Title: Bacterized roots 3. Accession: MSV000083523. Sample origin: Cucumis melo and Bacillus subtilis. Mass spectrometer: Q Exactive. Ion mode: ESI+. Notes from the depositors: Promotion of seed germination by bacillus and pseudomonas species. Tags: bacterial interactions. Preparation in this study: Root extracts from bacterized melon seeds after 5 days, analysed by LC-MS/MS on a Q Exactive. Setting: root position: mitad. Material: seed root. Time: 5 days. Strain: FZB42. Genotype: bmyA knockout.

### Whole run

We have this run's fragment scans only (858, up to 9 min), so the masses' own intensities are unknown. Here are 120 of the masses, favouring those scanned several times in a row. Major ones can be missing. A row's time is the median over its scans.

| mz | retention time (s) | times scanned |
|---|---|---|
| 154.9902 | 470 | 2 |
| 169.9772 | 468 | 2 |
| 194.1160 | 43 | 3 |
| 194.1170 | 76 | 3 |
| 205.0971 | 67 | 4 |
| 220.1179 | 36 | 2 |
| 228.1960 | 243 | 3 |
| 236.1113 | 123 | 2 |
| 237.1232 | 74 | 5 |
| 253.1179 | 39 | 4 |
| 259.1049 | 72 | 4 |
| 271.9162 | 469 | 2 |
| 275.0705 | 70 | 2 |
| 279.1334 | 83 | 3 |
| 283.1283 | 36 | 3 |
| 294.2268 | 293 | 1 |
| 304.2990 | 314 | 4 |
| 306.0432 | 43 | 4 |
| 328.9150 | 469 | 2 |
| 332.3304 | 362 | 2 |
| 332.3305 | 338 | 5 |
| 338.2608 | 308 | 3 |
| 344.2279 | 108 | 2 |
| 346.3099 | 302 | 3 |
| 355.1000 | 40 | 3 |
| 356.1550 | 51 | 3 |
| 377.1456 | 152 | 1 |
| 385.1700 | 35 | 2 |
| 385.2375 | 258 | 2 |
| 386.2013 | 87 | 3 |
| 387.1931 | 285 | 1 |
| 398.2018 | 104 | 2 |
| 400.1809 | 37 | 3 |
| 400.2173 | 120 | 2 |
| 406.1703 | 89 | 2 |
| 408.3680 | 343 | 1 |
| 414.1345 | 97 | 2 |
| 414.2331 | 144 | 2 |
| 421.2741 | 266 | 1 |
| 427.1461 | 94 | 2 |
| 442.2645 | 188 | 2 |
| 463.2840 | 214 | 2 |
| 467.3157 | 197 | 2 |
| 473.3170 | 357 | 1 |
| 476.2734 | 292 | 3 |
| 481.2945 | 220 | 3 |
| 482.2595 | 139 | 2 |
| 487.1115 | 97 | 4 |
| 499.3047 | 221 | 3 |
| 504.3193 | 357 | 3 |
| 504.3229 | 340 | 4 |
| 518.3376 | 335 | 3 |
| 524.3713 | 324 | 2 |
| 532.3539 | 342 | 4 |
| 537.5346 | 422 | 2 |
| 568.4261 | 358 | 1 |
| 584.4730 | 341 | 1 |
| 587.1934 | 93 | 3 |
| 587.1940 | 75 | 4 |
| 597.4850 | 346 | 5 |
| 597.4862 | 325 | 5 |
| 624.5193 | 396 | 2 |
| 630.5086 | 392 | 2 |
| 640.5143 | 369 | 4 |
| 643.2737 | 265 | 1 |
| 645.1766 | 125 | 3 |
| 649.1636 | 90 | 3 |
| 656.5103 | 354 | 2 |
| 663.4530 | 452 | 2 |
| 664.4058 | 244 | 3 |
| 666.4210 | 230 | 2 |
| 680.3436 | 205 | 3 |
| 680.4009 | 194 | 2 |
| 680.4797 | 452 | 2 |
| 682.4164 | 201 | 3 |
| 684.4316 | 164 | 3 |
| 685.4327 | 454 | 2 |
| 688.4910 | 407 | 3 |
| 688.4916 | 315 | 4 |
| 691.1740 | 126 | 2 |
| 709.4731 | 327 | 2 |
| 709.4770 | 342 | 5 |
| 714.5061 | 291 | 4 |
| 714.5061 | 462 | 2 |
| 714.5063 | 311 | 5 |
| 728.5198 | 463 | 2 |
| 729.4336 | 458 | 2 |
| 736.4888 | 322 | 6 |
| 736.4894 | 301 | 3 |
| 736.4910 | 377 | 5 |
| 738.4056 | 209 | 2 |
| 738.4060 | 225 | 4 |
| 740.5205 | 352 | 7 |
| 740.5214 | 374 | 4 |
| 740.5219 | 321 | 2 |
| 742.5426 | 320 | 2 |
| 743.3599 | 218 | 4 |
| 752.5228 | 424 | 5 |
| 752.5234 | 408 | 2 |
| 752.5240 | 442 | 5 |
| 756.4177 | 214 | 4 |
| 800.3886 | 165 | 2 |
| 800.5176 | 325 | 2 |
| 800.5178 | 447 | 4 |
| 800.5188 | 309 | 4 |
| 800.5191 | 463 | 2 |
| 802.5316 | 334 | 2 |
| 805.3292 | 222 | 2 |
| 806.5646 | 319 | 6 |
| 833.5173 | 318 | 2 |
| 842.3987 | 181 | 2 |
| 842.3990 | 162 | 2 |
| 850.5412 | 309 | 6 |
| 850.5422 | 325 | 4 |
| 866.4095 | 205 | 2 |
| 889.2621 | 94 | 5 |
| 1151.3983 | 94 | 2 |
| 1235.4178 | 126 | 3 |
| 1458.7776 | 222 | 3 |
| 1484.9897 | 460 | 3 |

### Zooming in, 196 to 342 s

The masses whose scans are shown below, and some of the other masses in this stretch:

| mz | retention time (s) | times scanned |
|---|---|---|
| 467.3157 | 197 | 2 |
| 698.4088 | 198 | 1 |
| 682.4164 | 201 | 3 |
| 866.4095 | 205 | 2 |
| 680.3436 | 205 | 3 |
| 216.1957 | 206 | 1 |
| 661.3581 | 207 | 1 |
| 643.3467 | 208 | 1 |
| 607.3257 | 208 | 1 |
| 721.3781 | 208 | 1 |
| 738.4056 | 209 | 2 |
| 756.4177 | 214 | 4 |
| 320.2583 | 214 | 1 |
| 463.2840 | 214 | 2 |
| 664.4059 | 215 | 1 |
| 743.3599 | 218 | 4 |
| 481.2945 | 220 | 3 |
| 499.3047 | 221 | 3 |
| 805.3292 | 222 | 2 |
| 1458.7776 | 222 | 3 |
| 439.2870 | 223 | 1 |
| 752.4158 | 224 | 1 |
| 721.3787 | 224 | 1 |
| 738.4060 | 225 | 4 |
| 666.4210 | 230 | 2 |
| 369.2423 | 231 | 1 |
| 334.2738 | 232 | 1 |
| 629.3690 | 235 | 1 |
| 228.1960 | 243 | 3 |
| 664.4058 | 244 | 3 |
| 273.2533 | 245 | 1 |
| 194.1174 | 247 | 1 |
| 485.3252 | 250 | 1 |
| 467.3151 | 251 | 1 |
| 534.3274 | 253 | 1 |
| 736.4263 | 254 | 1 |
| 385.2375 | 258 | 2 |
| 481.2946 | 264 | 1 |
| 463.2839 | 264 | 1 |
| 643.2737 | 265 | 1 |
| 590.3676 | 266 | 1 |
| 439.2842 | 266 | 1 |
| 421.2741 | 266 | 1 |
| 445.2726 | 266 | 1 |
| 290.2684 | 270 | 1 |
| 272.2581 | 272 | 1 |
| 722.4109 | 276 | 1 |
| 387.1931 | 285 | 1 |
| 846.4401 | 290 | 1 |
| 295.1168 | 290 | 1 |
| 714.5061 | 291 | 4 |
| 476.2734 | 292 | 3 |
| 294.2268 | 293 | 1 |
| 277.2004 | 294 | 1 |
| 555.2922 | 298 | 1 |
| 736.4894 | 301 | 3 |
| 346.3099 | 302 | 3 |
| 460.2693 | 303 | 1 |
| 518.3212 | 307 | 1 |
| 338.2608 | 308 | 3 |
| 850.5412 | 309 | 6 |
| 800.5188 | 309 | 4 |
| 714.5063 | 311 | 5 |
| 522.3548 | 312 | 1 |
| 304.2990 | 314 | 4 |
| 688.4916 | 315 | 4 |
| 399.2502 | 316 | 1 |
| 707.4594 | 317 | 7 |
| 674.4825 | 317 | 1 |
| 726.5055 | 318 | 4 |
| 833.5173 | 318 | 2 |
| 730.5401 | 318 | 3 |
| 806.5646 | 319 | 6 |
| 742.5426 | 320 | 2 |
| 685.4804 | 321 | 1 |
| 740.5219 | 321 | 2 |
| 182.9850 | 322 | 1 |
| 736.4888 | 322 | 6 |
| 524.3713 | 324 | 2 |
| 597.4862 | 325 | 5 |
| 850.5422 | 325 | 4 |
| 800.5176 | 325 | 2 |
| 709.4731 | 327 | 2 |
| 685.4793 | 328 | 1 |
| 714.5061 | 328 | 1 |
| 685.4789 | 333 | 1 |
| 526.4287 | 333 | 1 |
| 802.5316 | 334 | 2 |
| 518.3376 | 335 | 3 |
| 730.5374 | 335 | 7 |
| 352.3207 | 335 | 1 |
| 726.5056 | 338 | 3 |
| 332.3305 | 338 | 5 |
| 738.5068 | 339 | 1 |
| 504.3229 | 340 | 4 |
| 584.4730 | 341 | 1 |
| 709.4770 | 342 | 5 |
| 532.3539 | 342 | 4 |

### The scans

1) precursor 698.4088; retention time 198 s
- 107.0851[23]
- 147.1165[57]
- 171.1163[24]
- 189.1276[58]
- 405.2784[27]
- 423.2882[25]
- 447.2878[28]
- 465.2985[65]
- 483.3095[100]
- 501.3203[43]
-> Ion formula C36H60NO12+; adduct and structure open.
Peaks: m/z 501.3203 C30H45O6+ (loss of C6H15NO6) | m/z 189.1276 C13H17O+ | m/z 171.1163 C13H15+ | m/z 147.1165 C11H15+ | m/z 107.0851 C8H11+

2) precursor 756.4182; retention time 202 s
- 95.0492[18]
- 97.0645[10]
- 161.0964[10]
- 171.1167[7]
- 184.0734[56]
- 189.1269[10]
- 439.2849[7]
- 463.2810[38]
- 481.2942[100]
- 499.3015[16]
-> By mass alone: 171.1167 C13H15+, 97.0645 C6H9O+, 95.0492 C6H7O+. Formula: undetermined. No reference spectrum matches.

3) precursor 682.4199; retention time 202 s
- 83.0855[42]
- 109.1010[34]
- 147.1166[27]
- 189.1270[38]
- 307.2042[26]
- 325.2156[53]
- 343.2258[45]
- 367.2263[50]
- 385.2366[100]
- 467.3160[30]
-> By mass alone: 147.1166 C11H15+, 109.1010 C8H13+, 83.0855 C6H11+. Formula: undetermined. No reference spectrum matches.

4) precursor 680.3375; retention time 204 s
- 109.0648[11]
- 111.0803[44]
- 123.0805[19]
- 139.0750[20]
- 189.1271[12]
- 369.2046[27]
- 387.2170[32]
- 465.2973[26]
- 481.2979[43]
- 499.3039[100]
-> By mass alone: 123.0805 C8H11O+, 111.0803 C7H11O+, 109.0648 C7H9O+. Formula: undetermined. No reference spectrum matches.

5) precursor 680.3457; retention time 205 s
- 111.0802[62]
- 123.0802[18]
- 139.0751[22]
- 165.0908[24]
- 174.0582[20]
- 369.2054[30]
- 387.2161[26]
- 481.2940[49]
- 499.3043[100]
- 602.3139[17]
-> By mass alone: 123.0802 C8H11O+, 111.0802 C7H11O+. Candidate ion formulas, none certain: C35H54NO10S+ 0.10. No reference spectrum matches.

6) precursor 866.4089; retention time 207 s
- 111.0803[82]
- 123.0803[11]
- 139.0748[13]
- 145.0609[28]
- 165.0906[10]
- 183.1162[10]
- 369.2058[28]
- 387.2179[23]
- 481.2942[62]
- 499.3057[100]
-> Tentative composition C42H64N3O14S+.
Ranked candidates for C42H63N3O14S [M+H]+: CC(=O)OC(C)(C)C(CC(=O)C(C)(O)C1C(O)CC2(C)C3CC=C4C(CC(O)C(=O)C4(C)C)C3(C)C(=O)CC12C)SCC(NC(=O)CCC(N)C(=O)O)C(=O)NCC(=O)O (in silico) 0.15 | not listed 0.85
Peaks: m/z 183.1162 C14H15+ | m/z 165.0906 C10H13O2+ | m/z 145.0609 C5H9N2O3+ | m/z 139.0748 C8H11O2+ | m/z 123.0803 C8H11O+ | m/z 111.0803 C7H11O+

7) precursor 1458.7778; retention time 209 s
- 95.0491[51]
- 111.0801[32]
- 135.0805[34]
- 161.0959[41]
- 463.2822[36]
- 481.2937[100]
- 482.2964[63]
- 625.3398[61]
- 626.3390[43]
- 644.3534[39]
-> Tentatively Cucurbitacin B 2-O-beta-D-glucoside, CC(=O)OC(C)(C)C=CC(=O)C(C)(O)C1C(O)CC2(C)C3CC=C4C(CC(OC5OC(CO)C(O)C(O)C5O)C(=O)C4(C)C)C3(C)C(=O)CC12C or a related isomer (C38H56O13, [2M+NH4]+). Likely class: Steroids and steroid derivatives. Another ion of the same compound would help confirm this.
Peaks: m/z 482.2964 C22H44NO10+ | m/z 481.2937 C30H41O5+ | m/z 463.2822 C30H39O4+ | m/z 161.0959 C11H13O+ | m/z 135.0805 C9H11O+ | m/z 111.0801 C7H11O+ | m/z 95.0491 C6H7O+

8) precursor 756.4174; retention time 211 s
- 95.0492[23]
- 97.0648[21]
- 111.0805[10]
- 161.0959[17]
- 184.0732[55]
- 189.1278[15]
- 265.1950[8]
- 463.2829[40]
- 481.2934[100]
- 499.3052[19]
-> By mass alone: 111.0805 C7H11O+, 97.0648 C6H9O+, 95.0492 C6H7O+. Formula: undetermined. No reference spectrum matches. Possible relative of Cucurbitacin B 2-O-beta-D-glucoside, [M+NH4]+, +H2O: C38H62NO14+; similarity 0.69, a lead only.

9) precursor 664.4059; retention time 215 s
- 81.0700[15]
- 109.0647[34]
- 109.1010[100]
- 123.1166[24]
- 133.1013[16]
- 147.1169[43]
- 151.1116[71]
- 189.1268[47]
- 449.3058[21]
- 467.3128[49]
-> C36H58NO10+; most likely C36H54O10 as [M+NH4]+. No structure assigned.
Peaks: m/z 467.3128 C30H43O4+ (loss of C6H15NO6) | m/z 189.1268 C13H17O+ | m/z 151.1116 C10H15O+ | m/z 147.1169 C11H15+ | m/z 133.1013 C10H13+ | m/z 123.1166 C9H15+ | m/z 109.1010 C8H13+ | m/z 109.0647 C7H9O+ | m/z 81.0700 C6H9+

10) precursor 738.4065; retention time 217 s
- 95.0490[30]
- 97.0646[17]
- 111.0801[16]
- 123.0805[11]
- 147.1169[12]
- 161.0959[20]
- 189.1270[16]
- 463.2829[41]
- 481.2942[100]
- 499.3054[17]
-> Elutes with scan 7, and together they fit one molecule, C38H56O13, as [2M+NH4]+ there and [M+NH4]+ here. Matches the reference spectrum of Cucurbitacin B 2-O-beta-D-glucoside. Formula C38H56O13, ion [M+NH4]+, structure C1(O)C(CO)OC(OC2CC3C(=CCC4C3(C)C(=O)CC3(C)C(C(C)(O)C(=O)C=CC(C)(C)OC(C)=O)C(O)CC43C)C(C)(C)C2=O)C(O)C1O. Regioisomers cannot be ruled out by MS2.
Peaks: m/z 481.2942 C30H41O5+ | m/z 189.1270 C13H17O+ | m/z 161.0959 C11H13O+ | m/z 147.1169 C11H15+ | m/z 123.0805 C8H11O+ | m/z 111.0801 C7H11O+ | m/z 97.0646 C6H9O+ | m/z 95.0490 C6H7O+

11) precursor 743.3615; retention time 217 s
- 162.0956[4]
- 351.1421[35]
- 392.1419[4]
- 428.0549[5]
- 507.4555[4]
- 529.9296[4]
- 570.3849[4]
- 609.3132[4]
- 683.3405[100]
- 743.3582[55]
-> Likely Cucurbitacin B 2-O-beta-D-glucoside, CC(=O)OC(C)(C)C=CC(=O)C(C)(O)C1C(O)CC2(C)C3CC=C4C(CC(OC5OC(CO)C(O)C(O)C5O)C(=O)C4(C)C)C3(C)C(=O)CC12C or a close isomer (C38H56O13, [M+Na]+). Likely class: Steroids and steroid derivatives.
Ranked candidates for C38H56O13 [M+Na]+: Cucurbitacin B 2-O-beta-D-glucoside, CC(=O)OC(C)(C)C=CC(=O)C(C)(O)C1C(O)CC2(C)C3CC=C4C(CC(OC5OC(CO)C(O)C(O)C5O)C(=O)C4(C)C)C3(C)C(=O)CC12C 0.16 | CC(=O)OC(C)(C)C=CC(=O)C(C)(O)C1C(OC2OC(CO)C(O)C(O)C2O)CC2(C)C3CC=C4C(CC(O)C(=O)C4(C)C)C3(C)C(=O)CC12C 0.04 | not listed 0.80

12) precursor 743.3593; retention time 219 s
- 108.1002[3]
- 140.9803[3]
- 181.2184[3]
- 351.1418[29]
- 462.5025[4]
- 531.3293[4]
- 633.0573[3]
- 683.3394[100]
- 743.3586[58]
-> C38H56NaO13+; most likely C38H56O13 as [M+Na]+. No structure assigned.
Ranked candidates for C38H56O13 [M+Na]+: Cucurbitacin B 2-O-beta-D-glucoside, CC(=O)OC(C)(C)C=CC(=O)C(C)(O)C1C(O)CC2(C)C3CC=C4C(CC(OC5OC(CO)C(O)C(O)C5O)C(=O)C4(C)C)C3(C)C(=O)CC12C 0.16 | CC(=O)OC(C)(C)C=CC(=O)C(C)(O)C1C(OC2OC(CO)C(O)C(O)C2O)CC2(C)C3CC=C4C(CC(O)C(=O)C4(C)C)C3(C)C(=O)CC12C 0.03 | not listed 0.81
Peaks: m/z 743.3586 precursor | m/z 683.3394 C36H52NaO11+ (loss of C2H4O2)

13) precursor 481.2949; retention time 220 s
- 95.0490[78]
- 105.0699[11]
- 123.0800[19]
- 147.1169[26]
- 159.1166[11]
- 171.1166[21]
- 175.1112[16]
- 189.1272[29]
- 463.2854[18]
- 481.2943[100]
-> Ion formula C30H41O5+; adduct and structure open.
Peaks: m/z 481.2943 precursor | m/z 463.2854 C30H39O4+ (loss of H2O) | m/z 189.1272 C13H17O+ | m/z 175.1112 C12H15O+ | m/z 171.1166 C13H15+ | m/z 159.1166 C12H15+ | m/z 147.1169 C11H15+ | m/z 123.0800 C8H11O+ | m/z 105.0699 C8H9+ | m/z 95.0490 C6H7O+

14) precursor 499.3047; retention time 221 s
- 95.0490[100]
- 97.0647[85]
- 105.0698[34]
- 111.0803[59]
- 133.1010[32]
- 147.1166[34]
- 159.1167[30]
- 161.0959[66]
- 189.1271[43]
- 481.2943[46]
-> Ion formula C30H43O6+; adduct and structure open.
Peaks: m/z 481.2943 C30H41O5+ (loss of H2O) | m/z 189.1271 C13H17O+ | m/z 161.0959 C11H13O+ | m/z 159.1167 C12H15+ | m/z 147.1166 C11H15+ | m/z 133.1010 C10H13+ | m/z 111.0803 C7H11O+ | m/z 105.0698 C8H9+ | m/z 97.0647 C6H9O+ | m/z 95.0490 C6H7O+

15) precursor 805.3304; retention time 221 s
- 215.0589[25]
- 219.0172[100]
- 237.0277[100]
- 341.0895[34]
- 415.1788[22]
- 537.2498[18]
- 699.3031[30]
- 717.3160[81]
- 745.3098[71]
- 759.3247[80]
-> Precursor loses CH2O2 to 759.3247, C2H4O2 to 745.3098. Formula: undetermined. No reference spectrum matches.

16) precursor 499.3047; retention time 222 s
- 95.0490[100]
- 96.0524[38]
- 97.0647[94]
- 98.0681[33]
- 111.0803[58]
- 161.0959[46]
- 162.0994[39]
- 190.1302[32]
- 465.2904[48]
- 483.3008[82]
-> C30H43O6+; most likely C30H42O6 as [M+H]+. No structure assigned.
Ranked candidates for C30H42O6 [M+H]+: C=C(C)C=CC(=O)C(C)(O)C1C(O)CC2(C)C3CC=C4C(CC(O)C(=O)C4(C)C)C3(C)C(=O)CC12C 0.14 | not listed 0.86
Peaks: m/z 161.0959 C11H13O+ | m/z 111.0803 C7H11O+ | m/z 97.0647 C6H9O+ | m/z 95.0490 C6H7O+

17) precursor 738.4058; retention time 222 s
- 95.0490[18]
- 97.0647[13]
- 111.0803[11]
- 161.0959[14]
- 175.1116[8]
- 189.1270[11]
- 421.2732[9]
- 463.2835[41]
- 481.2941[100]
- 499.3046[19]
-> This mass peaks at the same time as that of scan 7, and together they fit one molecule, C38H56O13, as [2M+NH4]+ there and [M+NH4]+ here. C38H56O13, seen as [M+NH4]+. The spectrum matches Cucurbitacin B 2-O-beta-D-glucoside, CC(=O)OC(C)(C)C=CC(=O)C(C)(O)C1C(O)CC2(C)C3CC=C4C(CC(OC5OC(CO)C(O)C(O)C5O)C(=O)C4(C)C)C3(C)C(=O)CC12C (MSI level 2). Isomers are not excluded.
Peaks: m/z 499.3046 C30H43O6+ | m/z 481.2941 C30H41O5+ | m/z 421.2732 C28H37O3+ | m/z 189.1270 C13H17O+ | m/z 175.1116 C12H15O+ | m/z 161.0959 C11H13O+ | m/z 111.0803 C7H11O+ | m/z 97.0647 C6H9O+ | m/z 95.0490 C6H7O+

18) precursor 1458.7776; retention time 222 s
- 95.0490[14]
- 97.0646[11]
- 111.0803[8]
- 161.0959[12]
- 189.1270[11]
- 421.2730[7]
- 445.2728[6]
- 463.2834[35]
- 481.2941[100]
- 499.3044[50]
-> Elutes with scan 10, and the two masses fit one molecule, C38H56O13, as [M+NH4]+ there and [2M+NH4]+ here. Tentatively Cucurbitacin B 2-O-beta-D-glucoside, CC(=O)OC(C)(C)C=CC(=O)C(C)(O)C1C(O)CC2(C)C3CC=C4C(CC(OC5OC(CO)C(O)C(O)C5O)C(=O)C4(C)C)C3(C)C(=O)CC12C or a related isomer (C38H56O13, [2M+NH4]+). Another ion of the same compound would help confirm this.
Peaks: m/z 499.3044 C30H43O6+ | m/z 481.2941 C30H41O5+ | m/z 463.2834 C30H39O4+ | m/z 445.2728 C30H37O3+ | m/z 421.2730 C28H37O3+ | m/z 189.1270 C13H17O+ | m/z 161.0959 C11H13O+ | m/z 111.0803 C7H11O+ | m/z 97.0646 C6H9O+ | m/z 95.0490 C6H7O+

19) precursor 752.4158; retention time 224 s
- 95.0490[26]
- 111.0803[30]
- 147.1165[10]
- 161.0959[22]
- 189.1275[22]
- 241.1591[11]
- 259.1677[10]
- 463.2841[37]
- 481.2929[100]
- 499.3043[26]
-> C39H62NO13+; most likely C39H58O13 as [M+NH4]+. No structure assigned.
Peaks: m/z 499.3043 C30H43O6+ | m/z 481.2929 C30H41O5+ | m/z 259.1677 C17H23O2+ | m/z 241.1591 C17H21O+ | m/z 189.1275 C13H17O+ | m/z 161.0959 C11H13O+ | m/z 147.1165 C11H15+ | m/z 111.0803 C7H11O+ | m/z 95.0490 C6H7O+

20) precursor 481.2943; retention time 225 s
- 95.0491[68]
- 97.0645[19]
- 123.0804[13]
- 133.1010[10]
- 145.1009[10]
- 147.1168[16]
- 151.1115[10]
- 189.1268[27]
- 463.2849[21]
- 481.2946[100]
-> Appears at about the same time as scan 16, and together they fit one molecule, C30H42O6, as [M+H]+ there and [M+H-H2O]+ here. That would make the ion C30H41O5+.
Peaks: m/z 481.2946 precursor | m/z 463.2849 C30H39O4+ (loss of H2O) | m/z 189.1268 C13H17O+ | m/z 151.1115 C10H15O+ | m/z 147.1168 C11H15+ | m/z 145.1009 C11H13+ | m/z 133.1010 C10H13+ | m/z 123.0804 C8H11O+ | m/z 97.0645 C6H9O+ | m/z 95.0491 C6H7O+

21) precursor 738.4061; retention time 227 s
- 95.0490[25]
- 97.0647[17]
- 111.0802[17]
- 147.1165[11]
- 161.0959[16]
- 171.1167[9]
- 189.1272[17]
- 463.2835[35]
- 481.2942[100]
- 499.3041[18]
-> This mass peaks at the same time as that of scan 7, and together they fit one molecule, C38H56O13, as [2M+NH4]+ there and [M+NH4]+ here. Level 2: Cucurbitacin B 2-O-beta-D-glucoside | C38H56O13 | [M+NH4]+ | CC(=O)OC(C)(C)C=CC(=O)C(C)(O)C1C(O)CC2(C)C3CC=C4C(CC(OC5OC(CO)C(O)C(O)C5O)C(=O)C4(C)C)C3(C)C(=O)CC12C Isomers are not excluded.
Peaks: m/z 481.2942 C30H41O5+ | m/z 189.1272 C13H17O+ | m/z 171.1167 C13H15+ | m/z 161.0959 C11H13O+ | m/z 147.1165 C11H15+ | m/z 111.0802 C7H11O+ | m/z 97.0647 C6H9O+ | m/z 95.0490 C6H7O+

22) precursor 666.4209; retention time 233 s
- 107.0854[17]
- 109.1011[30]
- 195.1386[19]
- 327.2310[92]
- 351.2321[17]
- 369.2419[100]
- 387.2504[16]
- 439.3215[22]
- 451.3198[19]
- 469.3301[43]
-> C36H60NO10+; most likely C36H56O10 as [M+NH4]+. No structure assigned.
Peaks: m/z 469.3301 C30H45O4+ (loss of C6H15NO6) | m/z 439.3215 C29H43O3+ | m/z 369.2419 C24H33O3+ | m/z 351.2321 C24H31O2+ | m/z 327.2310 C22H31O2+ | m/z 195.1386 C12H19O2+ | m/z 109.1011 C8H13+ | m/z 107.0854 C8H11+

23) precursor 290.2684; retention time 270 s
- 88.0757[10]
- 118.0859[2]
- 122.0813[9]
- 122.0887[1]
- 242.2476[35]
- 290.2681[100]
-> Ion formula C16H36NO3+; adduct and structure open.
Ranked candidates for C16H32O3 [M+NH4]+: 16-hydroxypalmitic acid, O=C(O)CCCCCCCCCCCCCCCO 0.27 | not listed 0.73
Peaks: m/z 290.2681 precursor | m/z 242.2476 C15H32NO+ (loss of CH4O2) | m/z 122.0813 C4H12NO3+ (loss of C12H24) | m/z 118.0859 C5H12NO2+ (loss of C11H24O) | m/z 88.0757 C4H10NO+

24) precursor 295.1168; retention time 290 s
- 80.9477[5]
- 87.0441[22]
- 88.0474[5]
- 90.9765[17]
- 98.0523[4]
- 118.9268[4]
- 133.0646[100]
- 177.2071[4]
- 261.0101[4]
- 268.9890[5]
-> Tentative composition C15H19O6+.
Peaks: m/z 133.0646 C9H9O+ (loss of C6H10O5) | m/z 87.0441 C4H7O2+

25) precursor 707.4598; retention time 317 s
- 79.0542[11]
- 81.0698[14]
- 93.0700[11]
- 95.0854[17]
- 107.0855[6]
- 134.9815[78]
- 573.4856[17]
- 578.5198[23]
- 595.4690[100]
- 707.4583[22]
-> C38H69NaO8P+; most likely C38H69O8P as [M+Na]+. No structure assigned. Likely class: Glycerophospholipids.
Peaks: m/z 707.4583 precursor | m/z 134.9815 CH5NaO4P+ | m/z 107.0855 C8H11+ | m/z 95.0854 C7H11+ | m/z 93.0700 C7H9+ | m/z 81.0698 C6H9+ | m/z 79.0542 C6H7+

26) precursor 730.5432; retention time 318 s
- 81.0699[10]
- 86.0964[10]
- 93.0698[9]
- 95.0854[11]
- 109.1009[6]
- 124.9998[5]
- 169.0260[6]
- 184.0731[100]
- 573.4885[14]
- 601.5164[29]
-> By mass alone: 109.1009 C8H13+, 95.0854 C7H11+, 93.0698 C7H9+, 86.0964 C5H12N+, 81.0699 C6H9+. Formula: undetermined. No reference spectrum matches.

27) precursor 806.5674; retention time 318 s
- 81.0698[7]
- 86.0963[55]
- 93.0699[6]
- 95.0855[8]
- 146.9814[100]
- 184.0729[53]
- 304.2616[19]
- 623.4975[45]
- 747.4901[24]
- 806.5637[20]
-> C44H82NNaO8P+; most likely C44H82NO8P as [M+Na]+. No structure assigned. Likely class: Glycerophospholipids.
Peaks: m/z 806.5637 precursor | m/z 747.4901 C41H73NaO8P+ (loss of C3H9N) | m/z 146.9814 C2H5NaO4P+ | m/z 95.0855 C7H11+ | m/z 93.0699 C7H9+ | m/z 86.0963 C5H12N+ | m/z 81.0698 C6H9+

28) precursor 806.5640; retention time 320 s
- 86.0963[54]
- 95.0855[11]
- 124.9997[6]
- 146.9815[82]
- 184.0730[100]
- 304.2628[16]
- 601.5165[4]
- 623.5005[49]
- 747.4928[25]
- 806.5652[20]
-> Tentative composition C44H82NNaO8P+. This scan alone may not settle the call.
Peaks: m/z 806.5652 precursor | m/z 747.4928 C41H73NaO8P+ (loss of C3H9N) | m/z 304.2628 C20H34NO+ | m/z 146.9815 C2H5NaO4P+ | m/z 95.0855 C7H11+ | m/z 86.0963 C5H12N+

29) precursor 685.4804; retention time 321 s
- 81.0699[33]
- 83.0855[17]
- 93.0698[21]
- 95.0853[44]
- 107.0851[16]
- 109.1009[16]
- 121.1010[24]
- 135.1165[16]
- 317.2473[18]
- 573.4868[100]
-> Tentatively CCC=CCC=CCC=CCCCCCCCC(=O)OC(COC(=O)CCCCCCCCCCCCCCC)COP(=O)(O)OC or a related isomer (C38H69O8P, [M+H]+).
Peaks: m/z 573.4868 C37H65O4+ (loss of CH5O4P) | m/z 317.2473 C21H33O2+ | m/z 135.1165 C10H15+ | m/z 121.1010 C9H13+ | m/z 109.1009 C8H13+ | m/z 107.0851 C8H11+ | m/z 95.0853 C7H11+ | m/z 93.0698 C7H9+ | m/z 83.0855 C6H11+ | m/z 81.0699 C6H9+

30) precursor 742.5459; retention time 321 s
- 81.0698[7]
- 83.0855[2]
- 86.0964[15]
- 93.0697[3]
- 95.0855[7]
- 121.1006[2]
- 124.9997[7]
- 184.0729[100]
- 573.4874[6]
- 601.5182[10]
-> By mass alone: 95.0855 C7H11+, 86.0964 C5H12N+, 81.0698 C6H9+. Formula: undetermined. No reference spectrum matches.

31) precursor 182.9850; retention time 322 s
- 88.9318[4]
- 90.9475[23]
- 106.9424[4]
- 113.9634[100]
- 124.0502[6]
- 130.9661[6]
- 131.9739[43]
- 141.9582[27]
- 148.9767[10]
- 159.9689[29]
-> Likely iron adduct ion: FeC5H7N2O2+.

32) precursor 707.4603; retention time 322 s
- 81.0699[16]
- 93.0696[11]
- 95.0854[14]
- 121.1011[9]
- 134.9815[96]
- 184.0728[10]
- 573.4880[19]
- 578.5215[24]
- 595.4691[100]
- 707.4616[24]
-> C38H69NaO8P+; most likely C38H69O8P as [M+Na]+. No structure assigned.
Peaks: m/z 707.4616 precursor | m/z 573.4880 C37H65O4+ (loss of CH4NaO4P) | m/z 134.9815 CH5NaO4P+ | m/z 121.1011 C9H13+ | m/z 95.0854 C7H11+ | m/z 93.0696 C7H9+ | m/z 81.0699 C6H9+

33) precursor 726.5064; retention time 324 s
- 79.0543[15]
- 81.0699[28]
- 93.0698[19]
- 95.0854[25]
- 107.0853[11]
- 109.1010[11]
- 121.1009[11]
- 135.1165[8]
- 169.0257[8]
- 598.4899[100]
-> Tentative composition C40H73NO8P+. This scan alone may not settle the call.
Peaks: m/z 169.0257 C4H10O5P+ | m/z 135.1165 C10H15+ | m/z 121.1009 C9H13+ | m/z 109.1010 C8H13+ | m/z 107.0853 C8H11+ | m/z 95.0854 C7H11+ | m/z 93.0698 C7H9+ | m/z 81.0699 C6H9+ | m/z 79.0543 C6H7+

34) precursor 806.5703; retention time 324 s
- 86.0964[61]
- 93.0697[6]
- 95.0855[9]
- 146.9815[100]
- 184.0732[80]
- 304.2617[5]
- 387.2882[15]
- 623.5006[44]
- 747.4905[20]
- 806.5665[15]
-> Tentative composition C44H82NNaO8P+.
Peaks: m/z 806.5665 precursor | m/z 747.4905 C41H73NaO8P+ (loss of C3H9N) | m/z 146.9815 C2H5NaO4P+ | m/z 95.0855 C7H11+ | m/z 93.0697 C7H9+ | m/z 86.0964 C5H12N+

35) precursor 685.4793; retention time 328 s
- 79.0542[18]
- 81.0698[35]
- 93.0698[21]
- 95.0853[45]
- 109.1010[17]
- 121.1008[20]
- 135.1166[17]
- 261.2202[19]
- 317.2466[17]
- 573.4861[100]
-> Tentatively CCC=CCC=CCC=CCCCCCCCC(=O)OC(COC(=O)CCCCCCCCCCCCCCC)COP(=O)(O)OC or a related isomer (C38H69O8P, [M+H]+).
Peaks: m/z 573.4861 C37H65O4+ (loss of CH5O4P) | m/z 317.2466 C21H33O2+ | m/z 261.2202 C18H29O+ | m/z 135.1166 C10H15+ | m/z 121.1008 C9H13+ | m/z 109.1010 C8H13+ | m/z 95.0853 C7H11+ | m/z 93.0698 C7H9+ | m/z 81.0698 C6H9+ | m/z 79.0542 C6H7+

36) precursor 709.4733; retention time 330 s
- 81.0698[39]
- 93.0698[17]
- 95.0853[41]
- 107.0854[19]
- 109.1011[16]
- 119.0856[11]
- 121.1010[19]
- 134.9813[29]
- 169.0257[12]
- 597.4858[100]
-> C38H71NaO8P+; most likely C38H71O8P as [M+Na]+. No structure assigned.
Peaks: m/z 134.9813 CH5NaO4P+ | m/z 121.1010 C9H13+ | m/z 119.0856 C9H11+ | m/z 109.1011 C8H13+ | m/z 107.0854 C8H11+ | m/z 95.0853 C7H11+ | m/z 93.0698 C7H9+ | m/z 81.0698 C6H9+

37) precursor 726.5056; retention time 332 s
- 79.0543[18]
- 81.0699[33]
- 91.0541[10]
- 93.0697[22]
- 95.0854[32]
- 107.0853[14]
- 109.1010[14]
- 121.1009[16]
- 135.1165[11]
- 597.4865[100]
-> Tentatively CCC=CCC=CCC=CCCCCCCCC(=O)OC(COC(=O)CCCCCCCC=CCC=CCCCCC)COP(=O)(O)OC or a related isomer (C40H69O8P, [M+NH4]+).
Peaks: m/z 135.1165 C10H15+ | m/z 121.1009 C9H13+ | m/z 109.1010 C8H13+ | m/z 107.0853 C8H11+ | m/z 95.0854 C7H11+ | m/z 93.0697 C7H9+ | m/z 91.0541 C7H7+ | m/z 81.0699 C6H9+ | m/z 79.0543 C6H7+

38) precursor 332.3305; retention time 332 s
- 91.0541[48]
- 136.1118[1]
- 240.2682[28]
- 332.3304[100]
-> Tentatively Benzyl-dimethyl-tetradecylammonium, CCCCCCCCCCCCCC[N+](C)(C)Cc1ccccc1 or a related isomer (C23H42N, [M]+).
Peaks: m/z 332.3304 precursor | m/z 240.2682 C16H34N+ (loss of C7H8) | m/z 91.0541 C7H7+

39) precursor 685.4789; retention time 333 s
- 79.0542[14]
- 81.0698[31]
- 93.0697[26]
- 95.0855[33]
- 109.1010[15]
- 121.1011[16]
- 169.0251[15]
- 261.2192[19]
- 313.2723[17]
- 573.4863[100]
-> Tentatively CCC=CCC=CCC=CCCCCCCCC(=O)OC(COC(=O)CCCCCCCCCCCCCCC)COP(=O)(O)OC or a related isomer (C38H69O8P, [M+H]+).
Peaks: m/z 573.4863 C37H65O4+ (loss of CH5O4P) | m/z 313.2723 C19H37O3+ | m/z 169.0251 C4H10O5P+ | m/z 121.1011 C9H13+ | m/z 109.1010 C8H13+ | m/z 95.0855 C7H11+ | m/z 93.0697 C7H9+ | m/z 81.0698 C6H9+ | m/z 79.0542 C6H7+

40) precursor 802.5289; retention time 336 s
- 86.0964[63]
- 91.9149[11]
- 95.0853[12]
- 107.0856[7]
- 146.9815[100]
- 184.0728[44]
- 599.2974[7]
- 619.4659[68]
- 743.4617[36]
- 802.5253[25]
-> By mass alone: 107.0856 C8H11+, 95.0853 C7H11+, 86.0964 C5H12N+. Formula: undetermined. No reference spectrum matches.

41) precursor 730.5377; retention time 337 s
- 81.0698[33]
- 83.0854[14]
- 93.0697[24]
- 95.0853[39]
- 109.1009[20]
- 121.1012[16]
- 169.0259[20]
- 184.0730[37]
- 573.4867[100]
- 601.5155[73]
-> C40H77NO8P+; most likely C40H76NO8P as [M+H]+. No structure assigned.
Ranked candidates for C40H73O8P [M+NH4]+: CCC=CCC=CCC=CCCCCCCCC(=O)OC(COC(=O)CCCCCCCCCCCCCCCCC)COP(=O)(O)OC 0.19 | not listed 0.81
Peaks: m/z 601.5155 C39H69O4+ | m/z 573.4867 C37H65O4+ | m/z 184.0730 C5H15NO4P+ | m/z 169.0259 C4H10O5P+ | m/z 121.1012 C9H13+ | m/z 109.1009 C8H13+ | m/z 95.0853 C7H11+ | m/z 93.0697 C7H9+ | m/z 83.0854 C6H11+ | m/z 81.0698 C6H9+

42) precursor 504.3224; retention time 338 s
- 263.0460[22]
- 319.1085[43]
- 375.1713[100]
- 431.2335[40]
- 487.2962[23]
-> Tentatively CC(C)(C)c1cc2c(c(C(C)(C)C)c1)OP(=O)(O)Oc1c(cc(C(C)(C)C)cc1C(C)(C)C)C2 (C29H43O4P, [M+NH4]+).
Ranked candidates for C29H43O4P [M+NH4]+: CC(C)(C)c1cc2c(c(C(C)(C)C)c1)OP(=O)(O)Oc1c(cc(C(C)(C)C)cc1C(C)(C)C)C2 0.63 | not listed 0.37
Peaks: m/z 487.2962 C29H44O4P+ (loss of NH3) | m/z 431.2335 C25H36O4P+ (loss of C4H11N) | m/z 375.1713 C21H28O4P+ (loss of C8H19N) | m/z 319.1085 C17H20O4P+ (loss of C12H27N) | m/z 263.0460 C13H12O4P+

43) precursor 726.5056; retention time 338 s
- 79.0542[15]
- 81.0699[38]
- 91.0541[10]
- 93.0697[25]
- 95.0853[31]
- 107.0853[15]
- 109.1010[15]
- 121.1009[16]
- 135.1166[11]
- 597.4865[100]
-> Tentatively CCC=CCC=CCC=CCCCCCCCC(=O)OC(COC(=O)CCCCCCCC=CCC=CCCCCC)COP(=O)(O)OC or a related isomer (C40H69O8P, [M+NH4]+). Likely class: Glycerophospholipids.
Peaks: m/z 135.1166 C10H15+ | m/z 121.1009 C9H13+ | m/z 109.1010 C8H13+ | m/z 107.0853 C8H11+ | m/z 95.0853 C7H11+ | m/z 93.0697 C7H9+ | m/z 91.0541 C7H7+ | m/z 81.0699 C6H9+ | m/z 79.0542 C6H7+

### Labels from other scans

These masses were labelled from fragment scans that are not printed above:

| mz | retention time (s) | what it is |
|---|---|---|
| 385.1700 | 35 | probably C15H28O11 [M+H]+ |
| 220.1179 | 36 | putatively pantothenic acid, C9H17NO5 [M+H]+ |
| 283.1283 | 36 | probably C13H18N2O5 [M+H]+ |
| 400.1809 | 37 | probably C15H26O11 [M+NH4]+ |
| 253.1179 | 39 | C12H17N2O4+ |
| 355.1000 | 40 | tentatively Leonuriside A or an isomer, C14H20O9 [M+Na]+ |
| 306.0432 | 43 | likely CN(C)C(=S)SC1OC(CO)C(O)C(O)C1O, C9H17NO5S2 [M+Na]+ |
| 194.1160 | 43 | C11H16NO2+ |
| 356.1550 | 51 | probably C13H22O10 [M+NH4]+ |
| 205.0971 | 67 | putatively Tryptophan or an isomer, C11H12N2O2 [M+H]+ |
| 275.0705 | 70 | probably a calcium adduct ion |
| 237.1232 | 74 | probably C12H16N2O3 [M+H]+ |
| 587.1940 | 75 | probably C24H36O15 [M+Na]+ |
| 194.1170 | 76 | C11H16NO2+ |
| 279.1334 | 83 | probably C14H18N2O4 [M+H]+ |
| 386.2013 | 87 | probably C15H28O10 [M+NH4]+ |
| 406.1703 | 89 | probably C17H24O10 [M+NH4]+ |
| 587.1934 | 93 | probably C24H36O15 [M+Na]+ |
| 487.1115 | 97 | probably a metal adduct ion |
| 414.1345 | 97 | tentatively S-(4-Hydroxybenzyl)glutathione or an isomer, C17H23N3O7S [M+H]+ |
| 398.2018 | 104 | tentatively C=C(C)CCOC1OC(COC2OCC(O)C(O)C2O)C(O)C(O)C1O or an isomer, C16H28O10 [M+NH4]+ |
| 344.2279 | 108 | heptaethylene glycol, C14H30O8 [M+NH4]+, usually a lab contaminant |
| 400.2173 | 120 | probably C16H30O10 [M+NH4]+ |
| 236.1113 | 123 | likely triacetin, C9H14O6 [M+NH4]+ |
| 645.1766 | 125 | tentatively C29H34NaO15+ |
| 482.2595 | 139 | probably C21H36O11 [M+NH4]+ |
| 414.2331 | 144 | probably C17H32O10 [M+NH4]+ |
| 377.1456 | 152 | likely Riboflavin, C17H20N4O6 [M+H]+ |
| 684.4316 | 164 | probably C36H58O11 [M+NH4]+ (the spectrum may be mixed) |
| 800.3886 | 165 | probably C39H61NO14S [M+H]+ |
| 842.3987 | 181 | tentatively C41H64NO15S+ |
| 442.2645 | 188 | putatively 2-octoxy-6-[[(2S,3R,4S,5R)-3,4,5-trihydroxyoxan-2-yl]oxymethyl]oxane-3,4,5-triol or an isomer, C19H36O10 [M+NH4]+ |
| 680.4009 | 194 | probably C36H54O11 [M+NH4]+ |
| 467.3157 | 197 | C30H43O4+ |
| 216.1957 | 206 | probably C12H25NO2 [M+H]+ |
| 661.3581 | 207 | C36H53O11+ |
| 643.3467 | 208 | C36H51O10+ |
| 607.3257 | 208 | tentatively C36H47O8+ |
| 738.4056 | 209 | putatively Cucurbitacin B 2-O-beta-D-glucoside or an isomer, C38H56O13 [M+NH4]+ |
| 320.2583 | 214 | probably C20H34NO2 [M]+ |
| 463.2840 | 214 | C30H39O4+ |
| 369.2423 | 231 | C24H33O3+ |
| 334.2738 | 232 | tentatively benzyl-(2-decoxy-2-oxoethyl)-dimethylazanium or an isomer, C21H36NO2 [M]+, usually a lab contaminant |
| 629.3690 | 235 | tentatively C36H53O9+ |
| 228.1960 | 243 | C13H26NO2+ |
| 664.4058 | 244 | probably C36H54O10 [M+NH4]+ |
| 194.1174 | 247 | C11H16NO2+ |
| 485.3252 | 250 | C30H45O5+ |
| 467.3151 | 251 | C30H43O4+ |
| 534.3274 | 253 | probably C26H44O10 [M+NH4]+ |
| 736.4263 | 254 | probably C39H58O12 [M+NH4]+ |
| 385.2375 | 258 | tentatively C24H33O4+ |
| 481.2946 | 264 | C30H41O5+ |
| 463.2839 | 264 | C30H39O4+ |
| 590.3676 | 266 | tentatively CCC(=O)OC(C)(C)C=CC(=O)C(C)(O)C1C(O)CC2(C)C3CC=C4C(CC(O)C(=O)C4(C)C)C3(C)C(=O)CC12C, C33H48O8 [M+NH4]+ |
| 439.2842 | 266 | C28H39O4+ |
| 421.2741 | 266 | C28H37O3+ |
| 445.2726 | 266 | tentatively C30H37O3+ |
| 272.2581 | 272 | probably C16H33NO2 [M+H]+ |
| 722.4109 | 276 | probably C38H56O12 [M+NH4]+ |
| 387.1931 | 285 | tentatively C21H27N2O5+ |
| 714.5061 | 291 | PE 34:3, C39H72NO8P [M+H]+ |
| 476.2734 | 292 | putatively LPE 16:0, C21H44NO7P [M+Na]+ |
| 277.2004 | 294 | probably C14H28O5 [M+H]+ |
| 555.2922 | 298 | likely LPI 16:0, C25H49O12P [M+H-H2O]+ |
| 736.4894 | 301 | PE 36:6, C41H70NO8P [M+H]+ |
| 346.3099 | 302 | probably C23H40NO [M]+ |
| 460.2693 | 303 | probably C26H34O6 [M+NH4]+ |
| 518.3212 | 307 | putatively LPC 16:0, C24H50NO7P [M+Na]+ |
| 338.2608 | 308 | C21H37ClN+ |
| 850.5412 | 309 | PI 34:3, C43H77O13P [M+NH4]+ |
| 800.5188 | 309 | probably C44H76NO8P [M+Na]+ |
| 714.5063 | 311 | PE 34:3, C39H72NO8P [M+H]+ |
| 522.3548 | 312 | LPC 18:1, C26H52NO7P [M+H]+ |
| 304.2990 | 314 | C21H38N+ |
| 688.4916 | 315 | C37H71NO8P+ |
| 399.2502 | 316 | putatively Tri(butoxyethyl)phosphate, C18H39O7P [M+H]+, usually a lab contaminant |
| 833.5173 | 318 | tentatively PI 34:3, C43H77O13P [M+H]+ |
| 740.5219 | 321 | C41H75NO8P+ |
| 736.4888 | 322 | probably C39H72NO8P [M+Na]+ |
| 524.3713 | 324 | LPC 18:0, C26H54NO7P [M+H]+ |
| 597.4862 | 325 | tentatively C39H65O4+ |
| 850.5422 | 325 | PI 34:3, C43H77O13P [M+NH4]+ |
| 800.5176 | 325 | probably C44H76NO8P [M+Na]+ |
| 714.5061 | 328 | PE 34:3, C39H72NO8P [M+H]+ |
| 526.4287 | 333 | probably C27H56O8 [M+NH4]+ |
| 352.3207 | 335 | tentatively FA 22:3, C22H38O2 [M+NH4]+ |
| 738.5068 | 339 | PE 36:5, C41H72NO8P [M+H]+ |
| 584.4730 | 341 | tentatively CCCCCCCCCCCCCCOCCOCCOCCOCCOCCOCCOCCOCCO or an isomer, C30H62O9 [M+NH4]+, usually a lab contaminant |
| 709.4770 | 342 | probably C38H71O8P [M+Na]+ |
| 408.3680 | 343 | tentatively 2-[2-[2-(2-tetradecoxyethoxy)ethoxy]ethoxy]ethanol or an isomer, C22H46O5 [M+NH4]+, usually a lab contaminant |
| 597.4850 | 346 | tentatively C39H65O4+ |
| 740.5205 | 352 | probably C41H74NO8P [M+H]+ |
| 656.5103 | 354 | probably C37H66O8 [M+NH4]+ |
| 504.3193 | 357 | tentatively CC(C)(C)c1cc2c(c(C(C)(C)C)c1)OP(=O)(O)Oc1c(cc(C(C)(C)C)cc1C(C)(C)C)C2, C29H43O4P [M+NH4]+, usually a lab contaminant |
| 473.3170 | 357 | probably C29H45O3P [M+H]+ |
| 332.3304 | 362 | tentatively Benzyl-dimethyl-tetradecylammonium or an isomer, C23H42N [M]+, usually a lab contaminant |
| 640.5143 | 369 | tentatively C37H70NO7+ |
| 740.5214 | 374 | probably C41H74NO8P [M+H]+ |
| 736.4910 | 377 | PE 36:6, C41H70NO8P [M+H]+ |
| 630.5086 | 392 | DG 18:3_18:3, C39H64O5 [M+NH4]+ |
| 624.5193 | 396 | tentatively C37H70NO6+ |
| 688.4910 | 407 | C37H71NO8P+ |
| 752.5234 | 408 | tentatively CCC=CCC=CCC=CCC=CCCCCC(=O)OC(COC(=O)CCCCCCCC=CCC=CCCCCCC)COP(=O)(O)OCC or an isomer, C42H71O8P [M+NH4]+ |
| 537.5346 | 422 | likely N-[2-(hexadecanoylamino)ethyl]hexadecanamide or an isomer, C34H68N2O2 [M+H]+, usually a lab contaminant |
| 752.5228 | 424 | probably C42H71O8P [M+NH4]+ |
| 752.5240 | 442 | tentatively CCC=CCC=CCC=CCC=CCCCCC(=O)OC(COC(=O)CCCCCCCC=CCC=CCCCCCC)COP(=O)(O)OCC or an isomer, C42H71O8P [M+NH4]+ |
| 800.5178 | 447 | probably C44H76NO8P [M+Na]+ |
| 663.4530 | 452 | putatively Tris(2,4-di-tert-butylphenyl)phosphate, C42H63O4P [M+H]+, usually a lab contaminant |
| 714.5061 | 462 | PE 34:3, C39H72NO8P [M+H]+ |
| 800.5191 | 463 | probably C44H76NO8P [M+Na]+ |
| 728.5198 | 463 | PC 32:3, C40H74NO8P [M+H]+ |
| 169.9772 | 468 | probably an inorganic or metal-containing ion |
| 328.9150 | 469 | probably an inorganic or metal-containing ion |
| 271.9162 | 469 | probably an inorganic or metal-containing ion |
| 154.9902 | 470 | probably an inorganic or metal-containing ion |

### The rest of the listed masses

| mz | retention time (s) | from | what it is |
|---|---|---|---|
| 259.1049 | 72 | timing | probably [M+Na]+ of the molecule that gives 237.1232 (C12H16N2O3) |
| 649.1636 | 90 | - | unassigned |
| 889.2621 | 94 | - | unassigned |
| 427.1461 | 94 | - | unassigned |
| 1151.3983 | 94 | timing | probably [2M+Na]+ of the molecule that gives 587.1934 (C24H36O15) |
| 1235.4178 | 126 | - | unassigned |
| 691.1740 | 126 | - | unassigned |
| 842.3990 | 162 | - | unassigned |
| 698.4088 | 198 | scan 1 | C36H60NO12+ |
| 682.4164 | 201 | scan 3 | unassigned |
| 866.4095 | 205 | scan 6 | tentatively C42H64N3O14S+ |
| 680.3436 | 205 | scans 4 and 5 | unassigned |
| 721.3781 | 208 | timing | probably [M+H]+ of the molecule that gives 738.4056 (putatively Cucurbitacin B 2-O-beta-D-glucoside or an isomer) |
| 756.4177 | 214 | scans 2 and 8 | unassigned |
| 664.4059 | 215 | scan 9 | probably C36H54O10 [M+NH4]+ |
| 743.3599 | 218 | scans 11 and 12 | likely Cucurbitacin B 2-O-beta-D-glucoside or an isomer, C38H56O13 [M+Na]+ |
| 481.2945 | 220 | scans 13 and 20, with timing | probably [M+H-H2O]+ of the molecule that gives 499.3047 (C30H42O6) |
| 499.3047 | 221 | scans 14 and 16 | probably C30H42O6 [M+H]+ |
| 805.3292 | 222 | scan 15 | unassigned |
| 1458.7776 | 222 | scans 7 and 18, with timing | probably [2M+NH4]+ of the molecule that gives 738.4060 (putatively Cucurbitacin B 2-O-beta-D-glucoside or an isomer) |
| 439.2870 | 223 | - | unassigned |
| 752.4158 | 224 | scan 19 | probably C39H58O13 [M+NH4]+ |
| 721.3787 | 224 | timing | probably [M+H]+ of the molecule that gives 738.4060 (putatively Cucurbitacin B 2-O-beta-D-glucoside or an isomer) |
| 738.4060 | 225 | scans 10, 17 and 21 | putatively Cucurbitacin B 2-O-beta-D-glucoside or an isomer, C38H56O13 [M+NH4]+ |
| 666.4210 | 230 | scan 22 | probably C36H56O10 [M+NH4]+ |
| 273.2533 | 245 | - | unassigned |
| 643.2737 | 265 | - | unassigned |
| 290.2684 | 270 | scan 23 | C16H36NO3+ |
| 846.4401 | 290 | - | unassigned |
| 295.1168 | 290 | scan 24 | tentatively C15H19O6+ |
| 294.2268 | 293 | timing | probably [M+NH4]+ of the molecule that gives 277.2004 (C14H28O5) |
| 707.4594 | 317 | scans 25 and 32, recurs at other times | probably C38H69O8P [M+Na]+ (perhaps background, or a peak's tail) |
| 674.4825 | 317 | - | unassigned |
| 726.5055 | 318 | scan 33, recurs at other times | tentatively C40H73NO8P+ (perhaps background, or a peak's tail) |
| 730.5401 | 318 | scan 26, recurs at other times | unassigned (perhaps background, or a peak's tail) |
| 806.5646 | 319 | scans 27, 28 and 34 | probably C44H82NO8P [M+Na]+ |
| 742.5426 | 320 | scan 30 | unassigned |
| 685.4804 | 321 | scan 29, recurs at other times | tentatively CCC=CCC=CCC=CCCCCCCCC(=O)OC(COC(=O)CCCCCCCCCCCCCCC)COP(=O)(O)OC or an isomer, C38H69O8P [M+H]+ (perhaps background, or a peak's tail) |
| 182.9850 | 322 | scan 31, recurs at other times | probably an iron adduct ion (perhaps background, or a peak's tail) |
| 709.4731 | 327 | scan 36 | probably C38H71O8P [M+Na]+ |
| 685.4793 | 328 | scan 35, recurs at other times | tentatively CCC=CCC=CCC=CCCCCCCCC(=O)OC(COC(=O)CCCCCCCCCCCCCCC)COP(=O)(O)OC or an isomer, C38H69O8P [M+H]+ (perhaps background, or a peak's tail) |
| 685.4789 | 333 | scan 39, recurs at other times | tentatively CCC=CCC=CCC=CCCCCCCCC(=O)OC(COC(=O)CCCCCCCCCCCCCCC)COP(=O)(O)OC or an isomer, C38H69O8P [M+H]+ (perhaps background, or a peak's tail) |
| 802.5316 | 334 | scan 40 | unassigned |
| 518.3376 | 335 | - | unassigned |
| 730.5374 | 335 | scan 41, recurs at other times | probably C40H76NO8P [M+H]+ (perhaps background, or a peak's tail) |
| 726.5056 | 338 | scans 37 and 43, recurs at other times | tentatively CCC=CCC=CCC=CCCCCCCCC(=O)OC(COC(=O)CCCCCCCC=CCC=CCCCCC)COP(=O)(O)OC or an isomer, C40H69O8P [M+NH4]+ (perhaps background, or a peak's tail) |
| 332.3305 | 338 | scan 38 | tentatively Benzyl-dimethyl-tetradecylammonium or an isomer, C23H42N [M]+, usually a lab contaminant |
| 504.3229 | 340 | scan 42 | tentatively CC(C)(C)c1cc2c(c(C(C)(C)C)c1)OP(=O)(O)Oc1c(cc(C(C)(C)C)cc1C(C)(C)C)C2, C29H43O4P [M+NH4]+, usually a lab contaminant |
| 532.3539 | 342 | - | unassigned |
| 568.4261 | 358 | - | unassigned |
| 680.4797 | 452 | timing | probably [M+NH4]+ of the molecule that gives 663.4530 (putatively Tris(2,4-di-tert-butylphenyl)phosphate), usually a lab contaminant |
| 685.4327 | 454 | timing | probably [M+Na]+ of the molecule that gives 663.4530 (putatively Tris(2,4-di-tert-butylphenyl)phosphate), usually a lab contaminant |
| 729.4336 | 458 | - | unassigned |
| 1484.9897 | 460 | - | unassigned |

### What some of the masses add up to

- At 74 s, 2 masses probably come from one molecule, C12H16N2O3: 237.1232 [M+H]+ and 259.1049 [M+Na]+.
- At 93 s, 2 masses probably come from one molecule, C24H36O15: 587.1934 [M+Na]+ and 1151.3983 [2M+Na]+.
- At 209 s, 2 masses probably come from one molecule, putatively Cucurbitacin B 2-O-beta-D-glucoside or an isomer (C38H56O13): 738.4056 [M+NH4]+ and 721.3781 [M+H]+.
- At 221 s, 2 masses probably come from one molecule, C30H42O6: 499.3047 [M+H]+ and 481.2945 [M+H-H2O]+.
- At 225 s, 3 masses probably come from one molecule, putatively Cucurbitacin B 2-O-beta-D-glucoside or an isomer (C38H56O13): 738.4060 [M+NH4]+, 721.3787 [M+H]+ and 1458.7776 [2M+NH4]+.
- At 294 s, 2 masses probably come from one molecule, C14H28O5: 277.2004 [M+H]+ and 294.2268 [M+NH4]+.
- At 452 s, 3 masses probably come from one molecule, putatively Tris(2,4-di-tert-butylphenyl)phosphate (C42H63O4P), usually a lab contaminant: 663.4530 [M+H]+, 685.4327 [M+Na]+ and 680.4797 [M+NH4]+.